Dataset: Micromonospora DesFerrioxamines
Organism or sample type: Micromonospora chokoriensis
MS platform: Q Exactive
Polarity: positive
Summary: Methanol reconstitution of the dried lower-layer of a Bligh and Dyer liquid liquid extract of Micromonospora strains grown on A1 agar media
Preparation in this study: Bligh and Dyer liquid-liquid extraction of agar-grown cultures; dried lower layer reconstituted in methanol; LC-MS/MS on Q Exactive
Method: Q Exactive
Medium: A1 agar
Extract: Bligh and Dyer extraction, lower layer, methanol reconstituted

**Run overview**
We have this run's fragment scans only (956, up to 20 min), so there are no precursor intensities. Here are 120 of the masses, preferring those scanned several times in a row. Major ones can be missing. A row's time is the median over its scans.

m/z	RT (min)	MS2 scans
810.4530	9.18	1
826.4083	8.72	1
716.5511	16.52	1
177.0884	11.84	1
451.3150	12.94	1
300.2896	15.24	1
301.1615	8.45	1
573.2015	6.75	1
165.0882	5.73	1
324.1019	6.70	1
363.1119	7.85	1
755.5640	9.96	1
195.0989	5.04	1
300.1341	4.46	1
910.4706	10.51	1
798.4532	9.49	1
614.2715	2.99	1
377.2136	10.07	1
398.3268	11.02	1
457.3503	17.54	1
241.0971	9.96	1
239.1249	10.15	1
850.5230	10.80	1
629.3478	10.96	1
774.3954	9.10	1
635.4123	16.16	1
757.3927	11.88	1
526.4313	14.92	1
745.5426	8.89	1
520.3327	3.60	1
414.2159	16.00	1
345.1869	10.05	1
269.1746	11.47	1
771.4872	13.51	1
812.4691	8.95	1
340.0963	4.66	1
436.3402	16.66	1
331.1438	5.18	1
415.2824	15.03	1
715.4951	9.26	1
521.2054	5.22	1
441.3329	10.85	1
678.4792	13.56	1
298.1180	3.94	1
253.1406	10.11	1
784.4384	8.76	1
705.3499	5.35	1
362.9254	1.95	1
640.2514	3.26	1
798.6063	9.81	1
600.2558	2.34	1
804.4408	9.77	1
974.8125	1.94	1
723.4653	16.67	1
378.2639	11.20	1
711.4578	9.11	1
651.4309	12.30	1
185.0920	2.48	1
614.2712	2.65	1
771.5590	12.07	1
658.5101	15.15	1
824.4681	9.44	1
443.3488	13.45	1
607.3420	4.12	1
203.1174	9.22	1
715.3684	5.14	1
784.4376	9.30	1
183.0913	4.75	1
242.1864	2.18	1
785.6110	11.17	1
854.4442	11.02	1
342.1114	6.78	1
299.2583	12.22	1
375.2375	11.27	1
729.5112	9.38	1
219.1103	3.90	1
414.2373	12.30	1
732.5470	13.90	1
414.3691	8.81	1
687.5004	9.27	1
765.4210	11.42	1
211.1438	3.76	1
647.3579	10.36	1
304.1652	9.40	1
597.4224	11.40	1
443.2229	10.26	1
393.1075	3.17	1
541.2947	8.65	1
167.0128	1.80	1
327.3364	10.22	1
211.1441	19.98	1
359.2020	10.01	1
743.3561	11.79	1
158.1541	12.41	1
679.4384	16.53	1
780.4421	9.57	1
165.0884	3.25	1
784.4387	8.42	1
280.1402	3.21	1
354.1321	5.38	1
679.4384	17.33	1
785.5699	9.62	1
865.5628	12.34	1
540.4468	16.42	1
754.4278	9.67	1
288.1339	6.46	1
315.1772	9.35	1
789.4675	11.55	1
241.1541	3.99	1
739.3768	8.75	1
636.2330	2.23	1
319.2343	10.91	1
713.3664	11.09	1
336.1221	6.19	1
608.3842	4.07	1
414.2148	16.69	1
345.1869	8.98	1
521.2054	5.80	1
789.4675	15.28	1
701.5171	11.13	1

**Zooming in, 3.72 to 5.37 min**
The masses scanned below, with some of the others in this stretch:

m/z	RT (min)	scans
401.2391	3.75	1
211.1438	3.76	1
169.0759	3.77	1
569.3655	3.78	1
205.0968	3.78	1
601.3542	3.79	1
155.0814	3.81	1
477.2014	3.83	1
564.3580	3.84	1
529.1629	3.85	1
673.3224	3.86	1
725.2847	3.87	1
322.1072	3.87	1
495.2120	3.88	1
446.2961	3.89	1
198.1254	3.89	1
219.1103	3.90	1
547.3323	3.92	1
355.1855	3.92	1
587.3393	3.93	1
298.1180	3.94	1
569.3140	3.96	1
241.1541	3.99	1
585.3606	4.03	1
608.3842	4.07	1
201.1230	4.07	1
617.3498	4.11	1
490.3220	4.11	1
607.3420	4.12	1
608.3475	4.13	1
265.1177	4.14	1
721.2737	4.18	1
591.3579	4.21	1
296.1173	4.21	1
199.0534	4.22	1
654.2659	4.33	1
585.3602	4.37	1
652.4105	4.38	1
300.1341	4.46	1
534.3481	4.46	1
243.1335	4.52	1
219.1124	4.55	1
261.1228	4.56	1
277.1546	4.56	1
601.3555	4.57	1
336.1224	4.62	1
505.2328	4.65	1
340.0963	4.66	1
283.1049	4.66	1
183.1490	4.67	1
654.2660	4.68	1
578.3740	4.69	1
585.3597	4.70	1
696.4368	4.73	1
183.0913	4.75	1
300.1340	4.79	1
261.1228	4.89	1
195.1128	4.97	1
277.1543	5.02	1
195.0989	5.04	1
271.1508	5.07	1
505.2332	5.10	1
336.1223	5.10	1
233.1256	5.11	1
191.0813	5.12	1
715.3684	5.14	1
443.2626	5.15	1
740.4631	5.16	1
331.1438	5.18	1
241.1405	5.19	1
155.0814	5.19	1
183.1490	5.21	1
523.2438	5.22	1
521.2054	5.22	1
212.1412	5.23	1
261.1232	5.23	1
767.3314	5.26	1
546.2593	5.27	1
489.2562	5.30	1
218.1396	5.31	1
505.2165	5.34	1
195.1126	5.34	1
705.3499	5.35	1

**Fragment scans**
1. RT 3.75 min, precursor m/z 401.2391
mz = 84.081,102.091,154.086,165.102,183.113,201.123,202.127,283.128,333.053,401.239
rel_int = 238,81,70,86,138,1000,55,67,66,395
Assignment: Level 3: C18H32N4O6 | [M+H]+ | Bisucaberin or isomer | O=C1CCC(=O)N(O)CCCCCNC(=O)CCC(=O)N(O)CCCCCN1. (Macrolactams).
Annotated peaks:
  401.239 precursor
  283.128 C13H19N2O5+ loss of C5H14N2O
  201.123 C9H17N2O3+
  183.113 C9H15N2O2+
  165.102 C9H13N2O+
  154.086 C8H12NO2+

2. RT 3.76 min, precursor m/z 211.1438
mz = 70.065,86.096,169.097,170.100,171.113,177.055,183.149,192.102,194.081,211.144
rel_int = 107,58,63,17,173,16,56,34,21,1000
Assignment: C11H19N2O2+; most likely C11H18N2O2 as [M+H]+. No structure assigned. Confidence 0.99. Class: Carboxylic acids and derivatives.
Annotated peaks:
  211.144 precursor
  183.149 C10H19N2O+ loss of CO
  171.113 C8H15N2O2+ loss of C3H4
  169.097 C8H13N2O2+ loss of C3H6
  86.096 C5H12N+ loss of C6H7NO2
  70.065 C4H8N+ loss of C7H11NO2
Chance of each structure for C11H18N2O2 [M+H]+:
  0.19 Cyclo(proline-leucine), CC(C)CC1NC(=O)C2CCCN2C1=O
  0.81 none of these

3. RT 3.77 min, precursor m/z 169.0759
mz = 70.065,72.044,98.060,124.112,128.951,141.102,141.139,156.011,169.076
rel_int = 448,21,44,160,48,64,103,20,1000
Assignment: Composition C11H9N2+; not identified further.

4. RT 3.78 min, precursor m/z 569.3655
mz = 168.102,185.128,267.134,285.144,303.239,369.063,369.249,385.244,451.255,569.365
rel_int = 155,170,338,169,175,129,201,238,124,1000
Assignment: C27H49N6O7+; most likely C27H48N6O7 as [M+H]+. No structure assigned. Confidence 0.92.
Annotated peaks:
  569.365 precursor
  451.255 C22H35N4O6+ loss of C5H14N2O
  385.244 C18H33N4O5+ loss of C9H16N2O2
  369.249 C18H33N4O4+
  303.239 C14H31N4O3+
  285.144 C13H21N2O5+
  267.134 C13H19N2O4+
  185.128 C9H17N2O2+
  168.102 C9H14NO2+

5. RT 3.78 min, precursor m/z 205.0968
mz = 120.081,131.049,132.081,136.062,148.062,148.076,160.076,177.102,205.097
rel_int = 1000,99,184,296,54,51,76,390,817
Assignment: Composition C11H13N2O2+; not identified further. Confidence 1.00. Class: Carboxylic acids and derivatives.
Annotated peaks:
  205.097 precursor
  177.102 C10H13N2O+ loss of CO
  160.076 C10H10NO+ loss of CH3NO
  148.076 C9H10NO+ loss of C2H3NO
  132.081 C9H10N+ loss of C2H3NO2
  131.049 C9H7O+ loss of C2H6N2O
  120.081 C8H10N+ loss of C3H3NO2

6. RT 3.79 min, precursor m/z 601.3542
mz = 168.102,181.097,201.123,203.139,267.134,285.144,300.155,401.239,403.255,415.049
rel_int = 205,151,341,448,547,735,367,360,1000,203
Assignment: No annotation.

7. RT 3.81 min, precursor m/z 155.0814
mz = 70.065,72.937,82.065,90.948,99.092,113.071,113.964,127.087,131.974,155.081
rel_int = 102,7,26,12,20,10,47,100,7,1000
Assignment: Composition C7H11N2O2+; not identified further. Confidence 1.00. Class: Carboxylic acids and derivatives. Possibly formed in the source.
Annotated peaks:
  155.081 precursor
  127.087 C6H11N2O+ loss of CO
  113.071 C5H9N2O+ loss of C2H2O
  99.092 C5H11N2+ loss of C2O2
  82.065 C5H8N+ loss of C2H3NO2
  70.065 C4H8N+ loss of C3H3NO2

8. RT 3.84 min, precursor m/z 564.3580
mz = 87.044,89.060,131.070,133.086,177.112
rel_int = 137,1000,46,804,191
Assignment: dodecaethylene glycol, C24H50O13, [M+NH4]+, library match (level 2). SMILES OCCOCCOCCOCCOCCOCCOCCOCCOCCOCCOCCOCCO. Belongs to Organooxygen compounds.
Annotated peaks:
  177.112 C8H17O4+
  133.086 C6H13O3+
  131.070 C6H11O3+
  89.060 C4H9O2+
  87.044 C4H7O2+

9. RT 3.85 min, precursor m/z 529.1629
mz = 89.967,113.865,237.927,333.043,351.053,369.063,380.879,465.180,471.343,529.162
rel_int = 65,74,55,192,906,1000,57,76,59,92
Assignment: Tentative composition C29H26ClN4O4+. Confidence 0.74.
Annotated peaks:
  529.162 precursor
  465.180 C29H25N2O4+ loss of HClN2
  369.063 C19H14ClN2O4+ loss of C10H12N2
  351.053 C19H12ClN2O3+ loss of C10H14N2O
  333.043 C19H10ClN2O2+ loss of C10H16N2O2

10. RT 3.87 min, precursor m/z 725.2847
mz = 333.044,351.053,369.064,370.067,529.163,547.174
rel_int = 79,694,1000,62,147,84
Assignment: Ranked ion formulas (unconfirmed): C36H45N4O10S+ 0.08.

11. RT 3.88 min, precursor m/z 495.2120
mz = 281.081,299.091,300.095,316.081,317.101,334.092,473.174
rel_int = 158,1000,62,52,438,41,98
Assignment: Composition C27H31N2O7+; not identified further. Confidence 0.93.
Annotated peaks:
  334.092 C16H16NO7+ loss of C11H15N
  317.101 C17H17O6+ loss of C10H14N2O
  316.081 C16H14NO6+ loss of C11H17NO
  299.091 C17H15O5+ loss of C10H16N2O2
  281.081 C17H13O4+

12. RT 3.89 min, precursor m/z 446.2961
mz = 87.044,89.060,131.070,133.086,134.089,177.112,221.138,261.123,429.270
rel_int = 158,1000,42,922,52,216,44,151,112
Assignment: C19H44NO10+; most likely C19H40O10 as [M+NH4]+. No structure assigned. Confidence 0.97. Class: Organooxygen compounds.
Annotated peaks:
  429.270 C19H41O10+ loss of NH3
  221.138 C10H21O5+
  177.112 C8H17O4+
  133.086 C6H13O3+
  131.070 C6H11O3+
  89.060 C4H9O2+
  87.044 C4H7O2+
Chance of each structure for C19H40O10 [M+NH4]+:
  0.27 CC(O)COCCOCCOCCOCCOCCOCCOCCOCCO
  0.09 CC(CO)OCCOCCOCCOCCOCCOCCOCCOCCO (in silico)
  0.07 nonaethylene glycol monomethyl ether, COCCOCCOCCOCCOCCOCCOCCOCCOCCO
  0.04 OCCCOCCOCCOCCOCCOCCOCCOCCOCCO (in silico)
  0.53 none of these

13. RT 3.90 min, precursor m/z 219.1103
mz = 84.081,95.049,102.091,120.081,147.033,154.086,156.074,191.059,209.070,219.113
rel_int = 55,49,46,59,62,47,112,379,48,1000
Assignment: Low-mass fragments fit 154.086 C8H12NO2+, 120.081 C8H10N+, 102.091 C5H12NO+, 95.049 C6H7O+, 84.081 C5H10N+.

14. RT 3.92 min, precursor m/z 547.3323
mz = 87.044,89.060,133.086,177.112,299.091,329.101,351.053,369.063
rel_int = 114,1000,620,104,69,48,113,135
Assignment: Appears at about the same time as scan 8, and the two masses fit one molecule, C24H50O13, as [M+NH4]+ there and [M+H]+ here. [M+H]+ of C24H50O13, probably dodecaethylene glycol, OCCOCCOCCOCCOCCOCCOCCOCCOCCOCCOCCOCCO. Confidence 0.82. Class: Organooxygen compounds.
Annotated peaks:
  177.112 C8H17O4+
  133.086 C6H13O3+
  89.060 C4H9O2+
  87.044 C4H7O2+
Chance of each structure for C24H50O13 [M+H]+:
  0.82 dodecaethylene glycol, OCCOCCOCCOCCOCCOCCOCCOCCOCCOCCOCCOCCO
  0.18 none of these

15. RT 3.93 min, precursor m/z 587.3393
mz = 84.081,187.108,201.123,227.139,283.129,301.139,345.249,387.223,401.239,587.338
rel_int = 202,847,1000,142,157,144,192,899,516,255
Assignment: [M+H]+, C26H46N6O9, O=C1CCC(=O)N(O)CCCCCNC(=O)CCC(=O)N(O)CCCCNC(=O)CCC(=O)N(O)CCCCCN1, desmethylenylnocardamine [level 2]. Compound class: Phenylpropanoids and polyketides / Macrolactams.
Annotated peaks:
  587.338 precursor
  401.239 C18H33N4O6+ loss of C8H14N2O3
  387.223 C17H31N4O6+
  301.139 C13H21N2O6+
  283.129 C13H19N2O5+
  201.123 C9H17N2O3+
  187.108 C8H15N2O3+
  84.081 C5H10N+

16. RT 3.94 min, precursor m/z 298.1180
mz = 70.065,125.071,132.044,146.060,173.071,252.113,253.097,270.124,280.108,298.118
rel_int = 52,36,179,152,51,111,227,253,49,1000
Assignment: C16H16N3O3+; most likely C16H15N3O3 as [M+H]+. No structure assigned. Confidence 0.98.
Annotated peaks:
  298.118 precursor
  280.108 C16H14N3O2+ loss of H2O
  270.124 C15H16N3O2+ loss of CO
  253.097 C15H13N2O2+ loss of CH3NO
  252.113 C15H14N3O+ loss of CH2O2
  173.071 C10H9N2O+ loss of C6H7NO2
  146.060 C9H8NO+ loss of C7H8N2O2
  132.044 C8H6NO+ loss of C8H10N2O2
  125.071 C6H9N2O+ loss of C10H7NO2
  70.065 C4H8N+
Chance of each structure for C16H15N3O3 [M+H]+:
  0.11 O=C1Nc2ccccc2C1=CC1NC(=O)C2CCCN2C1=O (in silico)
  0.89 none of these

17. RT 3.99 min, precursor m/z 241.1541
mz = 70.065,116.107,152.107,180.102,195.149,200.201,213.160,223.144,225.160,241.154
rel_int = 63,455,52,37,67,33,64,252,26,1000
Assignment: C12H21N2O3+; most likely C12H20N2O3 as [M+H]+. No structure assigned. Confidence 0.89. Class: Carboxylic acids and derivatives.
Annotated peaks:
  241.154 precursor
  223.144 C12H19N2O2+ loss of H2O
  213.160 C11H21N2O2+ loss of CO
  195.149 C11H19N2O+ loss of CH2O2
  180.102 C10H14NO2+ loss of C2H7NO
  152.107 C9H14NO+ loss of C3H7NO2
  116.107 C6H14NO+ loss of C6H7NO2
  70.065 C4H8N+ loss of C8H13NO3

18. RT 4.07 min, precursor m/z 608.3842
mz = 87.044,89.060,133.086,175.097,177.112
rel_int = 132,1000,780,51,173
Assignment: Level 3: C26H54O14 | [M+NH4]+ | HO-PEG13-OH or isomer | OCCOCCOCCOCCOCCOCCOCCOCCOCCOCCOCCOCCOCCO.
Annotated peaks:
  177.112 C8H17O4+
  133.086 C6H13O3+
  89.060 C4H9O2+
  87.044 C4H7O2+

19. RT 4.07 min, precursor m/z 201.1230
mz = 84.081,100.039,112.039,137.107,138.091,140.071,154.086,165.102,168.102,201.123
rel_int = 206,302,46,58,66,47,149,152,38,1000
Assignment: Composition C9H17N2O3+; not identified further. Possibly formed in the source. Confidence 0.99.
Annotated peaks:
  201.123 precursor
  165.102 C9H13N2O+ loss of 2 H2O
  154.086 C8H12NO2+ loss of CH5NO
  140.071 C7H10NO2+ loss of C2H7NO
  138.091 C8H12NO+ loss of CH5NO2
  137.107 C8H13N2+ loss of CH2O2 + H2O
  112.039 C5H6NO2+ loss of C4H11NO
  100.039 C4H6NO2+ loss of C5H11NO
  84.081 C5H10N+ loss of C4H7NO3

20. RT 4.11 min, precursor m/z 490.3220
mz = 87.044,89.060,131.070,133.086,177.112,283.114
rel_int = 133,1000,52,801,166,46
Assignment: [M+NH4]+ of C21H44O11, probably COCCOCCOCCOCCOCCOCCOCCOCCOCCOCCO. Confidence 0.71. Class: Organooxygen compounds.
Annotated peaks:
  177.112 C8H17O4+
  133.086 C6H13O3+
  131.070 C6H11O3+
  89.060 C4H9O2+
  87.044 C4H7O2+
Chance of each structure for C21H44O11 [M+NH4]+:
  0.71 COCCOCCOCCOCCOCCOCCOCCOCCOCCOCCO
  0.29 none of these

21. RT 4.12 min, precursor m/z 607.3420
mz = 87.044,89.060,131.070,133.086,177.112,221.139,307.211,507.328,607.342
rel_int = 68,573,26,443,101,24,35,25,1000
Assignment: C27H48N6NaO8+; most likely C27H48N6O8 as [M+Na]+. No structure assigned. Another ion of the same compound would help confirm this. Confidence 0.77.
Annotated peaks:
  607.342 precursor
  131.070 C6H11O3+
  87.044 C4H7O2+

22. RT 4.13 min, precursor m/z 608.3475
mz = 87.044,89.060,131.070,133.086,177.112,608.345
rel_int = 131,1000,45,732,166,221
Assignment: C25H54NO15+; most likely C25H50O15 as [M+NH4]+. No structure assigned. Confidence 0.92. Class: Organooxygen compounds.
Annotated peaks:
  608.345 precursor
  177.112 C8H17O4+
  133.086 C6H13O3+
  131.070 C6H11O3+
  89.060 C4H9O2+
  87.044 C4H7O2+
Chance of each structure for C25H50O15 [M+NH4]+:
  0.13 OCCOCCOCCOCCOCCOCCOCCOCCOCCOCCOC1OCC(O)C(O)C1O (in silico)
  0.06 OCCOCCOCCOCCOCCOCCOCCOCCOCCOCCOC1OC(CO)C(O)C1O (in silico)
  0.04 O=C(O)OCCOCCOCCOCCOCCOCCOCCOCCOCCOCCOCCOCCO
  0.77 none of these

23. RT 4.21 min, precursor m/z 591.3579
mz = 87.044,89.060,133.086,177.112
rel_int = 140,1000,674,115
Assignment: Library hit: HO-PEG13-OH; C26H54O14; [M+H]+; OCCOCCOCCOCCOCCOCCOCCOCCOCCOCCOCCOCCOCCO.
Annotated peaks:
  177.112 C8H17O4+
  133.086 C6H13O3+
  89.060 C4H9O2+
  87.044 C4H7O2+

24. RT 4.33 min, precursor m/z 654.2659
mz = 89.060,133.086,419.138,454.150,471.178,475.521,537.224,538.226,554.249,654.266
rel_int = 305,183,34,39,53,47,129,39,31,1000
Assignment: Low-mass fragments fit 133.086 C6H13O3+, 89.060 C4H9O2+.

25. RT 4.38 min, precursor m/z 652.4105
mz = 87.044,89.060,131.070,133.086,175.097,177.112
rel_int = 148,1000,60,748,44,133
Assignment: Level 3: C28H58O15 | [M+NH4]+ | HO-PEG14-OH or isomer | OCCOCCOCCOCCOCCOCCOCCOCCOCCOCCOCCOCCOCCOCCO.
Annotated peaks:
  177.112 C8H17O4+
  175.097 C8H15O4+
  133.086 C6H13O3+
  131.070 C6H11O3+
  89.060 C4H9O2+
  87.044 C4H7O2+

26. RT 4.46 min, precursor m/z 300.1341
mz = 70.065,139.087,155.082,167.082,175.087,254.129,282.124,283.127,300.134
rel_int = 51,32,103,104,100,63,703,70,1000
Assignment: C16H18N3O3+; most likely C16H17N3O3 as [M+H]+. No structure assigned. Confidence 0.96.
Annotated peaks:
  300.134 precursor
  282.124 C16H16N3O2+ loss of H2O
  254.129 C15H16N3O+ loss of CH2O2
  175.087 C10H11N2O+ loss of C6H7NO2
  167.082 C8H11N2O2+ loss of C8H7NO
  155.082 C7H11N2O2+ loss of C9H7NO
  139.087 C7H11N2O+ loss of C9H7NO2
  70.065 C4H8N+
Chance of each structure for C16H17N3O3 [M+H]+:
  0.45 O=C1C2CC3(O)c4ccccc4NC3N2C(=O)C2CCCN12
  0.03 O=C1NC(CC23OC2Nc2ccccc23)C(=O)N2CCCC12 (in silico)
  0.52 none of these

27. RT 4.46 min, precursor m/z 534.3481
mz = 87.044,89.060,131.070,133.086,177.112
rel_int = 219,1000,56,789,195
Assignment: C23H52NO12+; most likely C23H48O12 as [M+NH4]+. No structure assigned. Confidence 0.99. Class: Organooxygen compounds.
Annotated peaks:
  177.112 C8H17O4+
  133.086 C6H13O3+
  131.070 C6H11O3+
  89.060 C4H9O2+
  87.044 C4H7O2+

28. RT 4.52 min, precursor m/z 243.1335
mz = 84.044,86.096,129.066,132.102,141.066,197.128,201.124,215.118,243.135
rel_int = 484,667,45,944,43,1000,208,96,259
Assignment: C11H19N2O4+; most likely C11H18N2O4 as [M+H]+. No structure assigned. Confidence 0.81. Class: Carboxylic acids and derivatives.
Annotated peaks:
  243.135 precursor
  201.124 C9H17N2O3+ loss of C2H2O
  197.128 C10H17N2O2+ loss of CH2O2
  141.066 C6H9N2O2+ loss of C5H10O2
  132.102 C6H14NO2+ loss of C5H5NO2
  129.066 C5H9N2O2+ loss of C6H10O2
  86.096 C5H12N+ loss of C6H7NO4
  84.044 C4H6NO+ loss of C7H13NO3
Chance of each structure for C11H18N2O4 [M+H]+:
  0.07 3-(5-butan-2-yl-3,6-dioxopiperazin-2-yl)propanoic acid, CCC(C)C1NC(=O)C(CCC(=O)O)NC1=O
  0.06 PyroglutamylIsoleucine, CCC(C)C(NC(=O)C1CCC(=O)N1)C(=O)O
  0.05 Pyroglutamylleucine, CC(C)CC(NC(=O)C1CCC(=O)N1)C(=O)O
  0.82 none of these

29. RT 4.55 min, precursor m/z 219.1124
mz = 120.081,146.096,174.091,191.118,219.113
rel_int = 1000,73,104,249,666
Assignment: Composition C12H15N2O2+; not identified further. Confidence 1.00. Class: Carboxylic acids and derivatives.
Annotated peaks:
  219.113 precursor
  191.118 C11H15N2O+ loss of CO
  174.091 C11H12NO+ loss of CH3NO
  146.096 C10H12N+ loss of C2H3NO2
  120.081 C8H10N+ loss of C4H5NO2

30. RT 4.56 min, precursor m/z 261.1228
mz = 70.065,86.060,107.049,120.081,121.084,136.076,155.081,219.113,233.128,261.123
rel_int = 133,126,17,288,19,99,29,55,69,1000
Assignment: Composition C14H17N2O3+; not identified further. Confidence 1.00. Class: Carboxylic acids and derivatives.
Annotated peaks:
  261.123 precursor
  233.128 C13H17N2O2+ loss of CO
  219.113 C12H15N2O2+ loss of C2H2O
  155.081 C7H11N2O2+ loss of C7H6O
  136.076 C8H10NO+ loss of C6H7NO2
  120.081 C8H10N+ loss of C6H7NO3
  107.049 C7H7O+ loss of C7H10N2O2
  86.060 C4H8NO+ loss of C10H9NO2
  70.065 C4H8N+ loss of C10H9NO3

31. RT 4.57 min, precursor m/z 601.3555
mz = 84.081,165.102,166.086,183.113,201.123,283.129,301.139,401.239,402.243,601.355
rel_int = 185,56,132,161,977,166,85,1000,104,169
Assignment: Level 2: deferrioxamine E | C27H48N6O9 | [M+H]+ | O=C1CCC(O)=NCCCCCN(O)C(=O)CCC(O)=NCCCCCN(O)C(=O)CCC(O)=NCCCCCN1O. Compound class: Phenylpropanoids and polyketides > Macrolactams.
Annotated peaks:
  601.355 precursor
  401.239 C18H33N4O6+
  301.139 C13H21N2O6+
  283.129 C13H19N2O5+
  201.123 C9H17N2O3+
  183.113 C9H15N2O2+
  166.086 C9H12NO2+
  165.102 C9H13N2O+
  84.081 C5H10N+

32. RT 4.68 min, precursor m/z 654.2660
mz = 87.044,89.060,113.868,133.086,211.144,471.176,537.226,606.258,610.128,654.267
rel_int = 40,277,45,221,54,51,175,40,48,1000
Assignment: Low-mass fragments fit 133.086 C6H13O3+, 89.060 C4H9O2+, 87.044 C4H7O2+.

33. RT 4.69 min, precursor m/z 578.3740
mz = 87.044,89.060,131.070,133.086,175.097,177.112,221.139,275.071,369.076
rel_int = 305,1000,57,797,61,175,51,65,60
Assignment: C25H56NO13+; most likely C25H52O13 as [M+NH4]+. No structure assigned. Confidence 0.98. Class: Organooxygen compounds.
Annotated peaks:
  221.139 C10H21O5+
  177.112 C8H17O4+
  175.097 C8H15O4+
  133.086 C6H13O3+
  131.070 C6H11O3+
  89.060 C4H9O2+
  87.044 C4H7O2+

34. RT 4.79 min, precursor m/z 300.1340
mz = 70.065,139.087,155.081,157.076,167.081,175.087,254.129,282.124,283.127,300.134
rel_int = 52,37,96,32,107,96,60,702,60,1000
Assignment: C16H18N3O3+; most likely C16H17N3O3 as [M+H]+. No structure assigned. Confidence 0.97.
Annotated peaks:
  300.134 precursor
  282.124 C16H16N3O2+ loss of H2O
  254.129 C15H16N3O+ loss of CH2O2
  175.087 C10H11N2O+ loss of C6H7NO2
  167.081 C8H11N2O2+ loss of C8H7NO
  157.076 C10H9N2+ loss of C6H9NO3
  155.081 C7H11N2O2+ loss of C9H7NO
  139.087 C7H11N2O+ loss of C9H7NO2
  70.065 C4H8N+
Chance of each structure for C16H17N3O3 [M+H]+:
  0.45 O=C1C2CC3(O)c4ccccc4NC3N2C(=O)C2CCCN12
  0.03 O=C1NC(CC23OC2Nc2ccccc23)C(=O)N2CCCC12 (in silico)
  0.52 none of these

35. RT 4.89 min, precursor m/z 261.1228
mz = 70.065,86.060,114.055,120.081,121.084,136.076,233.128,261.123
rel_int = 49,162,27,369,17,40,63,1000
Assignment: C14H17N2O3+; most likely C14H16N2O3 as [M+H]+. No structure assigned. Confidence 0.91. Class: Carboxylic acids and derivatives.
Annotated peaks:
  261.123 precursor
  233.128 C13H17N2O2+ loss of CO
  136.076 C8H10NO+ loss of C6H7NO2
  120.081 C8H10N+ loss of C6H7NO3
  114.055 C5H8NO2+ loss of C9H9NO
  86.060 C4H8NO+ loss of C10H9NO2
  70.065 C4H8N+ loss of C10H9NO3

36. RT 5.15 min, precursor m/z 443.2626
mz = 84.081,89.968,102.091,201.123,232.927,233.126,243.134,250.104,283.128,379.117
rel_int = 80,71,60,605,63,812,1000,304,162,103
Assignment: Low-mass fragments fit 102.091 C5H12NO+, 84.081 C5H10N+.

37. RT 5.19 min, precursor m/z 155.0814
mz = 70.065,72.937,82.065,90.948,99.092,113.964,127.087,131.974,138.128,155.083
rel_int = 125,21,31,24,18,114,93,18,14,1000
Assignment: [M+H]+ of C7H10N2O2; probably Cyclo-prolylglycine, O=C1NCC(=O)N2CCCC12 or a near isomer. Confidence 0.89. Class: Carboxylic acids and derivatives.
Annotated peaks:
  155.083 precursor
  127.087 C6H11N2O+ loss of CO
  99.092 C5H11N2+ loss of C2O2
  82.065 C5H8N+ loss of C2H3NO2
  70.065 C4H8N+ loss of C3H3NO2

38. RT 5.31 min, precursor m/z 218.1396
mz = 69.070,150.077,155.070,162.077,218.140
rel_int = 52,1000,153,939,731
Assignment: C11H16N5+; most likely C11H15N5 as [M+H]+. No structure assigned. Confidence 0.98.
Annotated peaks:
  218.140 precursor
  162.077 C7H8N5+ loss of C4H8
  150.077 C6H8N5+ loss of C5H8
  69.070 C5H9+ loss of C6H7N5
Chance of each structure for C11H15N5 [M+H]+:
  0.38 9-methyl-N-(3-methylbut-2-enyl)purin-6-amine, CC(C)=CCNc1ncnc2c1ncn2C
  0.17 CC(C)=CCNc1ncnc2c1cnn2C
  0.04 N-methyl-N-(3-methylbut-2-enyl)-7H-purin-6-amine, CC(C)=CCN(C)c1ncnc2nc[nH]c12
  0.03 7-methyl-N-(3-methylbut-2-enyl)purin-6-amine, CC(C)=CCNc1ncnc2ncn(C)c12
  0.38 none of these

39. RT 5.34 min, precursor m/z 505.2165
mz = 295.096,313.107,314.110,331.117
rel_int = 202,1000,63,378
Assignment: No annotation.

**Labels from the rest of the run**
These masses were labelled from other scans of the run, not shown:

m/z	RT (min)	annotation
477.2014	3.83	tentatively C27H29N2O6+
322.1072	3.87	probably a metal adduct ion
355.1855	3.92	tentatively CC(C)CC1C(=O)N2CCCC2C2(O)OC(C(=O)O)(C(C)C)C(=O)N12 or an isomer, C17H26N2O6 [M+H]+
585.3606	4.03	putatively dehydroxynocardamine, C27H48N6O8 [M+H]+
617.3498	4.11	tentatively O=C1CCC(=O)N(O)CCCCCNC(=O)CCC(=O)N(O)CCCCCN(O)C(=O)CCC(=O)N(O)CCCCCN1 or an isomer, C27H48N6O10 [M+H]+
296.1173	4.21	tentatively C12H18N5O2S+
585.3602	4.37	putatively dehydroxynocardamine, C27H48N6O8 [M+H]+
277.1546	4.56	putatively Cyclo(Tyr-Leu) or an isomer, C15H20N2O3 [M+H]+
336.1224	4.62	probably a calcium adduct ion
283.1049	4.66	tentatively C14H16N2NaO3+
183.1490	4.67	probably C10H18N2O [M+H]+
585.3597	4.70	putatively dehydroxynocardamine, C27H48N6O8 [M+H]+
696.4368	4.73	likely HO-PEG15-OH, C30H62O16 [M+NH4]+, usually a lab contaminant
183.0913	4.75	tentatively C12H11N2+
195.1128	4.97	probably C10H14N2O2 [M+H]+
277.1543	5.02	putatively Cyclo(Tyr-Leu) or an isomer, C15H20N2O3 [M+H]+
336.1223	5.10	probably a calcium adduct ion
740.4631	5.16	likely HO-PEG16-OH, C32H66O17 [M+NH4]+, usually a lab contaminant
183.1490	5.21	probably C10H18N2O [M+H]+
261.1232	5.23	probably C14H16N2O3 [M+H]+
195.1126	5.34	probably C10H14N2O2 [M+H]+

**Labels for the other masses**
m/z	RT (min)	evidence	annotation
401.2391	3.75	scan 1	tentatively Bisucaberin or an isomer, C18H32N4O6 [M+H]+
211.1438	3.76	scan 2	probably C11H18N2O2 [M+H]+
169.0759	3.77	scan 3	probably C11H9N2+
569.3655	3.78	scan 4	probably C27H48N6O7 [M+H]+
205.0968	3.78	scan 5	C11H13N2O2+
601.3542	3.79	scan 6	unknown
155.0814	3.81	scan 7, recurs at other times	C7H11N2O2+ (perhaps background, or a peak's tail)
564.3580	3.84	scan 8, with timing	probably [M+NH4]+ of the molecule that gives 547.3323 (likely dodecaethylene glycol), usually a lab contaminant
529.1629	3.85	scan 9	tentatively C29H26ClN4O4+
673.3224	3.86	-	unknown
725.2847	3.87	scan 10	unknown
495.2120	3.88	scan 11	C27H31N2O7+
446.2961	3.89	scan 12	probably C19H40O10 [M+NH4]+
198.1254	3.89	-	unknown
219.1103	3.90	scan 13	unknown
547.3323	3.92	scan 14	likely dodecaethylene glycol, C24H50O13 [M+H]+, usually a lab contaminant
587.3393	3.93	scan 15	putatively desmethylenylnocardamine, C26H46N6O9 [M+H]+
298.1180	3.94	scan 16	probably C16H15N3O3 [M+H]+
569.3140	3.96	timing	probably [M+Na]+ of the molecule that gives 547.3323 (likely dodecaethylene glycol), usually a lab contaminant
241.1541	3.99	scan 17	probably C12H20N2O3 [M+H]+
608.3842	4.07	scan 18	tentatively HO-PEG13-OH or an isomer, C26H54O14 [M+NH4]+, usually a lab contaminant
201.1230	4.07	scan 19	C9H17N2O3+
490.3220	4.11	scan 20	likely COCCOCCOCCOCCOCCOCCOCCOCCOCCOCCO, C21H44O11 [M+NH4]+, usually a lab contaminant
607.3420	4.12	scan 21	probably C27H48N6O8 [M+Na]+
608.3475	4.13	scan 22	probably C25H50O15 [M+NH4]+
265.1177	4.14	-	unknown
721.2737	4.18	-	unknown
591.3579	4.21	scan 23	putatively HO-PEG13-OH, C26H54O14 [M+H]+, usually a lab contaminant
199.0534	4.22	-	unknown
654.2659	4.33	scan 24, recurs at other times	unknown (perhaps background, or a peak's tail)
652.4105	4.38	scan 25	tentatively HO-PEG14-OH or an isomer, C28H58O15 [M+NH4]+, usually a lab contaminant
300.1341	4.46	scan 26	probably C16H17N3O3 [M+H]+
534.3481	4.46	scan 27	probably C23H48O12 [M+NH4]+
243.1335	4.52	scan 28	probably C11H18N2O4 [M+H]+
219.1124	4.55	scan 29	C12H15N2O2+
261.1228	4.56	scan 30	C14H17N2O3+
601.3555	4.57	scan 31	putatively deferrioxamine E, C27H48N6O9 [M+H]+
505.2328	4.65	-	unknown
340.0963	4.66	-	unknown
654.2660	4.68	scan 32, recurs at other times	unknown (perhaps background, or a peak's tail)
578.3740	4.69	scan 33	probably C25H52O13 [M+NH4]+
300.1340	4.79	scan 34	probably C16H17N3O3 [M+H]+
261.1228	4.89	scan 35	probably C14H16N2O3 [M+H]+
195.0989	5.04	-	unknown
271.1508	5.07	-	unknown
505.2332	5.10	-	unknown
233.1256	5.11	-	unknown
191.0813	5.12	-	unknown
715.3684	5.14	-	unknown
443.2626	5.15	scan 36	unknown
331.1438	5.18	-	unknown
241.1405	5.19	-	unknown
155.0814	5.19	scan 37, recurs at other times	likely Cyclo-prolylglycine or an isomer, C7H10N2O2 [M+H]+ (perhaps background, or a peak's tail)
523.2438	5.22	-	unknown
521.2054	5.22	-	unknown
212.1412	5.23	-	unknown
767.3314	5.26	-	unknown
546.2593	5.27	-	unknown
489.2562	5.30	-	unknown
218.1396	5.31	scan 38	probably C11H15N5 [M+H]+
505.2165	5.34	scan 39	unknown
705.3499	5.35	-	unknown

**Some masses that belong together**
- At 3.92 min, 3 masses probably come from one molecule, likely dodecaethylene glycol (C24H50O13), usually a lab contaminant: 547.3323 [M+H]+, 569.3140 [M+Na]+ and 564.3580 [M+NH4]+.